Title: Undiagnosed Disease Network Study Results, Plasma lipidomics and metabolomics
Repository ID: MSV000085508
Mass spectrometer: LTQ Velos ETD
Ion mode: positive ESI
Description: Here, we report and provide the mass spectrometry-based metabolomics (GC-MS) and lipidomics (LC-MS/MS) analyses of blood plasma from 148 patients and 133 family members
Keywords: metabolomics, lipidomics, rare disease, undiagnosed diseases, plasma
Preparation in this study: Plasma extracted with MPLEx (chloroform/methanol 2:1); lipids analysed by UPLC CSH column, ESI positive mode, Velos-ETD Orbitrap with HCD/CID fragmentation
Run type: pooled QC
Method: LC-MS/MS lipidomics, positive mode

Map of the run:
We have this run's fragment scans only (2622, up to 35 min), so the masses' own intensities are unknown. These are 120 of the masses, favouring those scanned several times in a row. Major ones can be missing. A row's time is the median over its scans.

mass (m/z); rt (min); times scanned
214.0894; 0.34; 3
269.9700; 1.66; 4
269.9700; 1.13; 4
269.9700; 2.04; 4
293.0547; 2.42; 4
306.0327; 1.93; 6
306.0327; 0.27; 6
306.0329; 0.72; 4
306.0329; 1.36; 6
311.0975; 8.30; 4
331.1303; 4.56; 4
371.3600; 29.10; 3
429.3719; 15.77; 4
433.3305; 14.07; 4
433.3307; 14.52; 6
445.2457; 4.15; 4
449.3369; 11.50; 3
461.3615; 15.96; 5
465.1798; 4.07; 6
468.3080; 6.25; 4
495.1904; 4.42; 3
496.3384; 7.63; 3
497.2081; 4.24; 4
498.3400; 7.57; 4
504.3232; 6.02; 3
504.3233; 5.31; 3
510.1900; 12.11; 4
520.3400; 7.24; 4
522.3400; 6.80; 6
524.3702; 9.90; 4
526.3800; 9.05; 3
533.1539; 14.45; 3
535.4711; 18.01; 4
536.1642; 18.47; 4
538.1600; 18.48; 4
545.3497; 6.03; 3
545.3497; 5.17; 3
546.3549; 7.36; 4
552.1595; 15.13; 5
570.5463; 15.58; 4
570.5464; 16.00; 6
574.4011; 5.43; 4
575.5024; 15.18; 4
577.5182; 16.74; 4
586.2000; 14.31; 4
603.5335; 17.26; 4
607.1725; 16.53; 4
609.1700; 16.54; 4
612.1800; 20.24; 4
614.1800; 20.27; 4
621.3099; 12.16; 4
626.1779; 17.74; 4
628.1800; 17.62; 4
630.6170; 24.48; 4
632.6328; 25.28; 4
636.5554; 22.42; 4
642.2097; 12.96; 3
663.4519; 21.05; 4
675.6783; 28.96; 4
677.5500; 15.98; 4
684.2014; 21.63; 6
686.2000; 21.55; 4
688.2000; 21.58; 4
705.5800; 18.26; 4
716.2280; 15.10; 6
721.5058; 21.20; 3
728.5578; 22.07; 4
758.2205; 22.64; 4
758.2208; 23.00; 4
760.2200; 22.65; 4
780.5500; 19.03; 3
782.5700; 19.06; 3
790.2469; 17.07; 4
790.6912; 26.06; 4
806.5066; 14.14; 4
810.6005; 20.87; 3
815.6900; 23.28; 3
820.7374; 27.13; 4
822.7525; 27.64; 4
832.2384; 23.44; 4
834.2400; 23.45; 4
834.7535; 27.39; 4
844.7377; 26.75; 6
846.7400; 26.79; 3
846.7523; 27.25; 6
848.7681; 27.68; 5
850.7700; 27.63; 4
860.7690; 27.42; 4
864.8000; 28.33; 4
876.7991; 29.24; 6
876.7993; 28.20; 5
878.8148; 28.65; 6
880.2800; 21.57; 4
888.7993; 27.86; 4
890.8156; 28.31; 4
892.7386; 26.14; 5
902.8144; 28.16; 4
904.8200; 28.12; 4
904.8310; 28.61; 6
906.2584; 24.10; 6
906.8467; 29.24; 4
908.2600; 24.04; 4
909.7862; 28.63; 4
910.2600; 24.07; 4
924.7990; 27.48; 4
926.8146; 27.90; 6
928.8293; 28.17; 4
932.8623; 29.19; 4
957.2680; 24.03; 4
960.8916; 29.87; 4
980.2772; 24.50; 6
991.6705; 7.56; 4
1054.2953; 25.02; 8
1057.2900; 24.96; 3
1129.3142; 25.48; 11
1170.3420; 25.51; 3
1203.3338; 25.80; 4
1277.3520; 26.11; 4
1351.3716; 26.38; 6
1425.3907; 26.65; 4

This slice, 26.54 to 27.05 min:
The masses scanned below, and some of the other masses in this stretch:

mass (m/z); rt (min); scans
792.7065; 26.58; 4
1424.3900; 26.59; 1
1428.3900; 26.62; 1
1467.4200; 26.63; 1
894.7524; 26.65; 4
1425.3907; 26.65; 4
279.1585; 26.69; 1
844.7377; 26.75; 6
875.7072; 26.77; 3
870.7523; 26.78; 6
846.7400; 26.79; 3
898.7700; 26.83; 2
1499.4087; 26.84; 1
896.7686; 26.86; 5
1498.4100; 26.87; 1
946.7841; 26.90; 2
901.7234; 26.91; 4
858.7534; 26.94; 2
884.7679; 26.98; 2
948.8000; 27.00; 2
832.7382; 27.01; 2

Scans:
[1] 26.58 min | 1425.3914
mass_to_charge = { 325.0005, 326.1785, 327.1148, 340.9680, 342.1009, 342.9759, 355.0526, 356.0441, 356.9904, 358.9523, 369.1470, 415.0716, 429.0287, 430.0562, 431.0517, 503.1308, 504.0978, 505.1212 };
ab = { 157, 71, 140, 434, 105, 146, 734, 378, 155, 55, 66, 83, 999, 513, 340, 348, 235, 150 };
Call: Reads as siloxane background ion. A better scan would help confirm this.

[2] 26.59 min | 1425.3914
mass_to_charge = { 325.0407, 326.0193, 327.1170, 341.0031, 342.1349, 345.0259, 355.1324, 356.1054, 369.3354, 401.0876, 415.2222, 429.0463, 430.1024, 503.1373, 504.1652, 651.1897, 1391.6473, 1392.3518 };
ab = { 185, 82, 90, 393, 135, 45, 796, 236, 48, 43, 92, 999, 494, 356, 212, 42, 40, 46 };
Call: Reads as siloxane background ion. A better scan would help confirm this.

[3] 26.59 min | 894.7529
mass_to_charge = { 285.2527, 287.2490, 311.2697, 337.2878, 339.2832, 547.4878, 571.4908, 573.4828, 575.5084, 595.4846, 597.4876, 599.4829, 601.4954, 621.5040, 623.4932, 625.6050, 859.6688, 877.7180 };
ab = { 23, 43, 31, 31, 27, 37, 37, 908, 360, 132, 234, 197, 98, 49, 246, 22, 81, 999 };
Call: The ion is C57H100NO6+.

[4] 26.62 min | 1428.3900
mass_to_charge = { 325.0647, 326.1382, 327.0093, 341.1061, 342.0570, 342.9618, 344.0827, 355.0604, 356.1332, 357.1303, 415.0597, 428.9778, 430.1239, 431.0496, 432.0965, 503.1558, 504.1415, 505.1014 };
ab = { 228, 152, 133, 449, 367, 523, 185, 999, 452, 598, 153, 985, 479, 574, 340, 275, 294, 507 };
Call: Reads as siloxane background ion. A better scan would help confirm this.

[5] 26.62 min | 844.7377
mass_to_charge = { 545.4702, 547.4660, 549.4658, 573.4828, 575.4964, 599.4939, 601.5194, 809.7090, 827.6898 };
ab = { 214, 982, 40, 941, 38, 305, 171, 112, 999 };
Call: The ion is C53H98NO6+. Some main peaks are unassigned, so the spectrum may be mixed.

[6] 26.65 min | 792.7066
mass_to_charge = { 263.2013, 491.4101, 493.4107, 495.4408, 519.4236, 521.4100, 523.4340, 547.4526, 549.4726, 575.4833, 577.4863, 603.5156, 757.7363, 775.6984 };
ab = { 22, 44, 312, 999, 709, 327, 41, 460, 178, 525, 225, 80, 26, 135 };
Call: The ion is C49H94NO6+.

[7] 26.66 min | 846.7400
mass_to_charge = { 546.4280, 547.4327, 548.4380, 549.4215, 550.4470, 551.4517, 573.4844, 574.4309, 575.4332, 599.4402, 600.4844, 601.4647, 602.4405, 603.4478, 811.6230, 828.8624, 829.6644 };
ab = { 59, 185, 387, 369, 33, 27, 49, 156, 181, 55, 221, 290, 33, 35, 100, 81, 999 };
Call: Ion formula probably C53H98NO6+. The selected precursor is its M+2 isotope peak.

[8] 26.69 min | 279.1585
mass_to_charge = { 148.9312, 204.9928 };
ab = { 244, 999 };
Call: Ion formula probably C16H23O4+. Some main peaks are unassigned, so the spectrum may be mixed.

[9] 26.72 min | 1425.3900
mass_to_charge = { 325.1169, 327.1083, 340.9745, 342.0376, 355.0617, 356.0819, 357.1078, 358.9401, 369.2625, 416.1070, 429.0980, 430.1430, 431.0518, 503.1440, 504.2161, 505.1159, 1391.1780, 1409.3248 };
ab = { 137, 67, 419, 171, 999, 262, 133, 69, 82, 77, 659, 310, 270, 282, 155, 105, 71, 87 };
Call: Reads as siloxane background ion. A better scan would help confirm this.

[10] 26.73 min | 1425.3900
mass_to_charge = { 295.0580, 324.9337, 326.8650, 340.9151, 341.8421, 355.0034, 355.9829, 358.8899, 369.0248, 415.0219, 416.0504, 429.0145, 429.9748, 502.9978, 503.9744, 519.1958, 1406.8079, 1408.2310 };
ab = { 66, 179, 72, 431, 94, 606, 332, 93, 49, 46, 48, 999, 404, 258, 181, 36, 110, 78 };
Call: Reads as siloxane background ion. A better scan would help confirm this.

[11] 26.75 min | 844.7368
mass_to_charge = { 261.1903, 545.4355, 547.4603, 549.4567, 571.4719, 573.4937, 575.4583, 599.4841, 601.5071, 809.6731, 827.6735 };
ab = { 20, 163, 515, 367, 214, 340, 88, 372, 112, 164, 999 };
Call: Ion formula probably C53H98NO6+. Some main peaks are unassigned, so the spectrum may be mixed.

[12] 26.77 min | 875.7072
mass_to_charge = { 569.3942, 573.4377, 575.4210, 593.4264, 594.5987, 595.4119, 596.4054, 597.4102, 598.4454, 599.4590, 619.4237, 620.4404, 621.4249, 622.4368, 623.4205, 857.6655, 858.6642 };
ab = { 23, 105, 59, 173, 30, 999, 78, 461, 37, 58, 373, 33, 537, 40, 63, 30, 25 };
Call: The ion is C55H96NaO6+. A better scan would help confirm this. Some main peaks are unassigned, so the spectrum may be mixed.

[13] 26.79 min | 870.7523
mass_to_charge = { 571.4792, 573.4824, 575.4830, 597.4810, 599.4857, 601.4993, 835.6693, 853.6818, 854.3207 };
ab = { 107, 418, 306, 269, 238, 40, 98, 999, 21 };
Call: Ion formula probably C55H100NO6+. Some main peaks are unassigned, so the spectrum may be mixed.

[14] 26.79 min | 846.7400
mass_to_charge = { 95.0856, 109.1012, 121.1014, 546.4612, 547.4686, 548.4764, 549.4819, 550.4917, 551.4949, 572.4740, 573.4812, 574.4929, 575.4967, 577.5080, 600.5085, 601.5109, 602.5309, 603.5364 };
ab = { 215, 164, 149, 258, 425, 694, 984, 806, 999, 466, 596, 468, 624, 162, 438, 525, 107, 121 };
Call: Ion formula probably C53H98NO6+. The selected precursor is its M+2 isotope peak.

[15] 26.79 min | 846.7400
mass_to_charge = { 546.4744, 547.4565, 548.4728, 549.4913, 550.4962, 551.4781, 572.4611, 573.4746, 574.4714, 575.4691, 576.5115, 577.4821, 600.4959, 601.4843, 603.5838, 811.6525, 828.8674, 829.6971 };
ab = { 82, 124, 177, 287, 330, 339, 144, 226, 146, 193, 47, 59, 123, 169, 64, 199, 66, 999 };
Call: Ion formula probably C53H98NO6+. The selected precursor is its M+2 isotope peak.

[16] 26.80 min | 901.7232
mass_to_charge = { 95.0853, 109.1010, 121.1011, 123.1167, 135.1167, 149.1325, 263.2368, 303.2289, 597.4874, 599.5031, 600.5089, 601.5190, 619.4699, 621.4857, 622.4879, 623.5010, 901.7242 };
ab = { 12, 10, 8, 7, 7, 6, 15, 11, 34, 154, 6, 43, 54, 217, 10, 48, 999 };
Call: Ion formula probably C57H98NaO6+.
Annotated peaks: 95.0853 C7H11+; 109.1010 C8H13+; 263.2368 C18H31O+; 303.2289 C18H32NaO2+; 901.7242 C57H98NaO6+ (precursor)

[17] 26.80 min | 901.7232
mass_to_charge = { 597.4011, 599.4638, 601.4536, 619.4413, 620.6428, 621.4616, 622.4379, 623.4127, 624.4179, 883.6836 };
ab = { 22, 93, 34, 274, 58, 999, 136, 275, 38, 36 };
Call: The ion is C57H98NaO6+. A better scan would help confirm this. Some main peaks are unassigned, so the spectrum may be mixed.

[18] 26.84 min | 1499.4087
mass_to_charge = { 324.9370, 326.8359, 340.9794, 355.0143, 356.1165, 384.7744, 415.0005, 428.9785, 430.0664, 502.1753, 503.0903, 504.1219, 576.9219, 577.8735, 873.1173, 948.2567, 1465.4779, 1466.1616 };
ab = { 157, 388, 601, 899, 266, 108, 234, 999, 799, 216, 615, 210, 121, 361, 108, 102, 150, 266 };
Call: Reads as siloxane background ion. A better scan would help confirm this.

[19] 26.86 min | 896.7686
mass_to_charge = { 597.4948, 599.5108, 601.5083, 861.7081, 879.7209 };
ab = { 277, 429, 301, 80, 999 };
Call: The ion is C57H102NO6+. Class: Glycerolipids.
Annotated peaks: 601.5083 C38H67NO4+•

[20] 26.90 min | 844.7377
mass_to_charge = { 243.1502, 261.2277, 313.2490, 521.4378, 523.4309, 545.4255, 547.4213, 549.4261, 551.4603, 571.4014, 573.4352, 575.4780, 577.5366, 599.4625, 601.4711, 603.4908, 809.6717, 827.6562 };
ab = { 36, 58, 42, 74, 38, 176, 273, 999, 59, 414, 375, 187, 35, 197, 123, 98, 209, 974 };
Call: Ion formula probably C53H98NO6+. Some main peaks are unassigned, so the spectrum may be mixed.

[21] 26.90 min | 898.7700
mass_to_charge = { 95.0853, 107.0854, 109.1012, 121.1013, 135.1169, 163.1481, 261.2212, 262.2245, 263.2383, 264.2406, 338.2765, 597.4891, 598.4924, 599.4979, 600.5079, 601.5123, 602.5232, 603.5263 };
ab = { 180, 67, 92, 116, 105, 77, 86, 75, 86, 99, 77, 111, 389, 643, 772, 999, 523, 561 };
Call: By mass alone: 163.1481 C12H19+, 135.1169 C10H15+, 121.1013 C9H13+, 109.1012 C8H13+, 107.0854 C8H11+, 95.0853 C7H11+. Formula: undetermined. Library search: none.

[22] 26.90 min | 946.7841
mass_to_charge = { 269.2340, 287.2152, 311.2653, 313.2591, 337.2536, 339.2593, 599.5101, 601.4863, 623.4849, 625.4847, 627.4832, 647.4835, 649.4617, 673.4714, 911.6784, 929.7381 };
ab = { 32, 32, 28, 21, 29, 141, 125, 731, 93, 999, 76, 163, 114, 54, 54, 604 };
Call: The ion is C61H104NO6+. Class: Glycerolipids. A better scan would help confirm this.
Annotated peaks: 601.4863 C41H63NO2+•; 625.4847 C40H65O5+

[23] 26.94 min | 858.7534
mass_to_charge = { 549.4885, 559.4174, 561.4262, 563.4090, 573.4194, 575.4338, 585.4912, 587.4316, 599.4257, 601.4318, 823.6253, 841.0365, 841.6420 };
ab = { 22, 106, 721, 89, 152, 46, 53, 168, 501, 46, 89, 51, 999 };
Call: The ion is C54H100NO6+. A better scan would help confirm this. Some main peaks are unassigned, so the spectrum may be mixed.

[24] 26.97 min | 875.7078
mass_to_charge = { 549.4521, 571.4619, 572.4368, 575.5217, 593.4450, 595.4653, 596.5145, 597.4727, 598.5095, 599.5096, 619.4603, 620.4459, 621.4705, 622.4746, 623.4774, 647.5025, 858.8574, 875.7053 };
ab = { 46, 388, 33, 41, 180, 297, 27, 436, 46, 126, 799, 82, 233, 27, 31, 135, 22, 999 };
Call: The ion is C55H96NaO6+. A better scan would help confirm this. Some main peaks are unassigned, so the spectrum may be mixed.

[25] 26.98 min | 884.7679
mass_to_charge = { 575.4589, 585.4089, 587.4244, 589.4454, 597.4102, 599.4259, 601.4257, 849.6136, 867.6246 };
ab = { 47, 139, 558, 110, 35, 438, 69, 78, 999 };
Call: Ion formula probably C56H102NO6+. Some main peaks are unassigned, so the spectrum may be mixed.

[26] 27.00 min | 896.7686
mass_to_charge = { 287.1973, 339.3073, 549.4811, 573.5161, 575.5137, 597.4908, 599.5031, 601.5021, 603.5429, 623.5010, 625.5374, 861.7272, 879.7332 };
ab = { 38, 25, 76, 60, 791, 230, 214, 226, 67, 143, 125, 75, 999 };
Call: The ion is C57H102NO6+.

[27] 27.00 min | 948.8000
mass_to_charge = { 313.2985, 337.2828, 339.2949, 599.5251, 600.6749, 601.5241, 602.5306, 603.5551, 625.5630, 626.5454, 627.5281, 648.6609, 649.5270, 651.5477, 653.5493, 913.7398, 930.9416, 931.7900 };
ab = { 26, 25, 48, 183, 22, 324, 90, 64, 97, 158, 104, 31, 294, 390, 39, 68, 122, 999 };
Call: The ion is C61H106NO6+.

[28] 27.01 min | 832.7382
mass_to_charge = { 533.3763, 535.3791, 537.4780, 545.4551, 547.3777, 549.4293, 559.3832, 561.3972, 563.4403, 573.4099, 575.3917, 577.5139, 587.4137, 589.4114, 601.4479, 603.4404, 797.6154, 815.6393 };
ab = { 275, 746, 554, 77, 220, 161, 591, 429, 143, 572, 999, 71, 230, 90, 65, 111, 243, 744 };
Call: Ion formula probably C52H98NO6+. A better scan would help confirm this. Some main peaks are unassigned, so the spectrum may be mixed.

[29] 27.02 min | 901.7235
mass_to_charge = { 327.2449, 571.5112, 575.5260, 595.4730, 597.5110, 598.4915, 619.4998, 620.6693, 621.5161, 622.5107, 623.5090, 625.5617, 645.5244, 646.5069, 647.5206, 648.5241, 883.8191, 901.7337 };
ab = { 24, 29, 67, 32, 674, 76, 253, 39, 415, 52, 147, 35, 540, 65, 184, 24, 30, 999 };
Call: C57H98NaO6+; most likely C57H98O6 as [M+Na]+. No structure assigned. Class: Glycerolipids. A better scan would help confirm this.
Annotated peaks: 575.5260 C34H71O6+; 595.4730 C39H63O4+; 597.5110 C36H69O6+; 598.4915 C37H67NaO4+•; 647.5206 C38H72NaO6+; 901.7337 C57H98NaO6+ (precursor)

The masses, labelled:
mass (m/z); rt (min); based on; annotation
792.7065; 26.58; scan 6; probably C49H94NO6+
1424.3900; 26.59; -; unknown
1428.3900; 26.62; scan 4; probably a siloxane background ion
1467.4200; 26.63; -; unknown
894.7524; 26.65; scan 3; probably C57H100NO6+
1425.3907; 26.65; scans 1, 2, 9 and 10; probably a siloxane background ion
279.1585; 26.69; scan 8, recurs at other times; tentatively C16H23O4+ (the spectrum may be mixed) (perhaps background, or a peak's tail)
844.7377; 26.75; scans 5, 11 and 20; probably C53H98NO6+ (the spectrum may be mixed)
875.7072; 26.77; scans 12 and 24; probably C55H96NaO6+ (the spectrum may be mixed)
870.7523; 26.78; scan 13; tentatively C55H100NO6+ (the spectrum may be mixed)
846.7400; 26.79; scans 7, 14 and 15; perhaps an isotope peak of C53H98NO6+
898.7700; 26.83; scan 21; unknown
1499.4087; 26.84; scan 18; probably a siloxane background ion
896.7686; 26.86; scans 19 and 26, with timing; probably [M+NH4]+ of the molecule that gives 901.7234 (C57H98O6)
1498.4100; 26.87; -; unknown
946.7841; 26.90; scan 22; probably C61H104NO6+
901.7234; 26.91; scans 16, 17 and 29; probably C57H98O6 [M+Na]+
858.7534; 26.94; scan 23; probably C54H100NO6+ (the spectrum may be mixed)
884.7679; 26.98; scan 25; tentatively C56H102NO6+ (the spectrum may be mixed)
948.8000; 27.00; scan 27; probably C61H106NO6+
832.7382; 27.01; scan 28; tentatively C52H98NO6+ (the spectrum may be mixed)

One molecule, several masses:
- At 26.91 min, 2 masses probably come from one molecule, C57H98O6: 901.7234 [M+Na]+ and 896.7686 [M+NH4]+.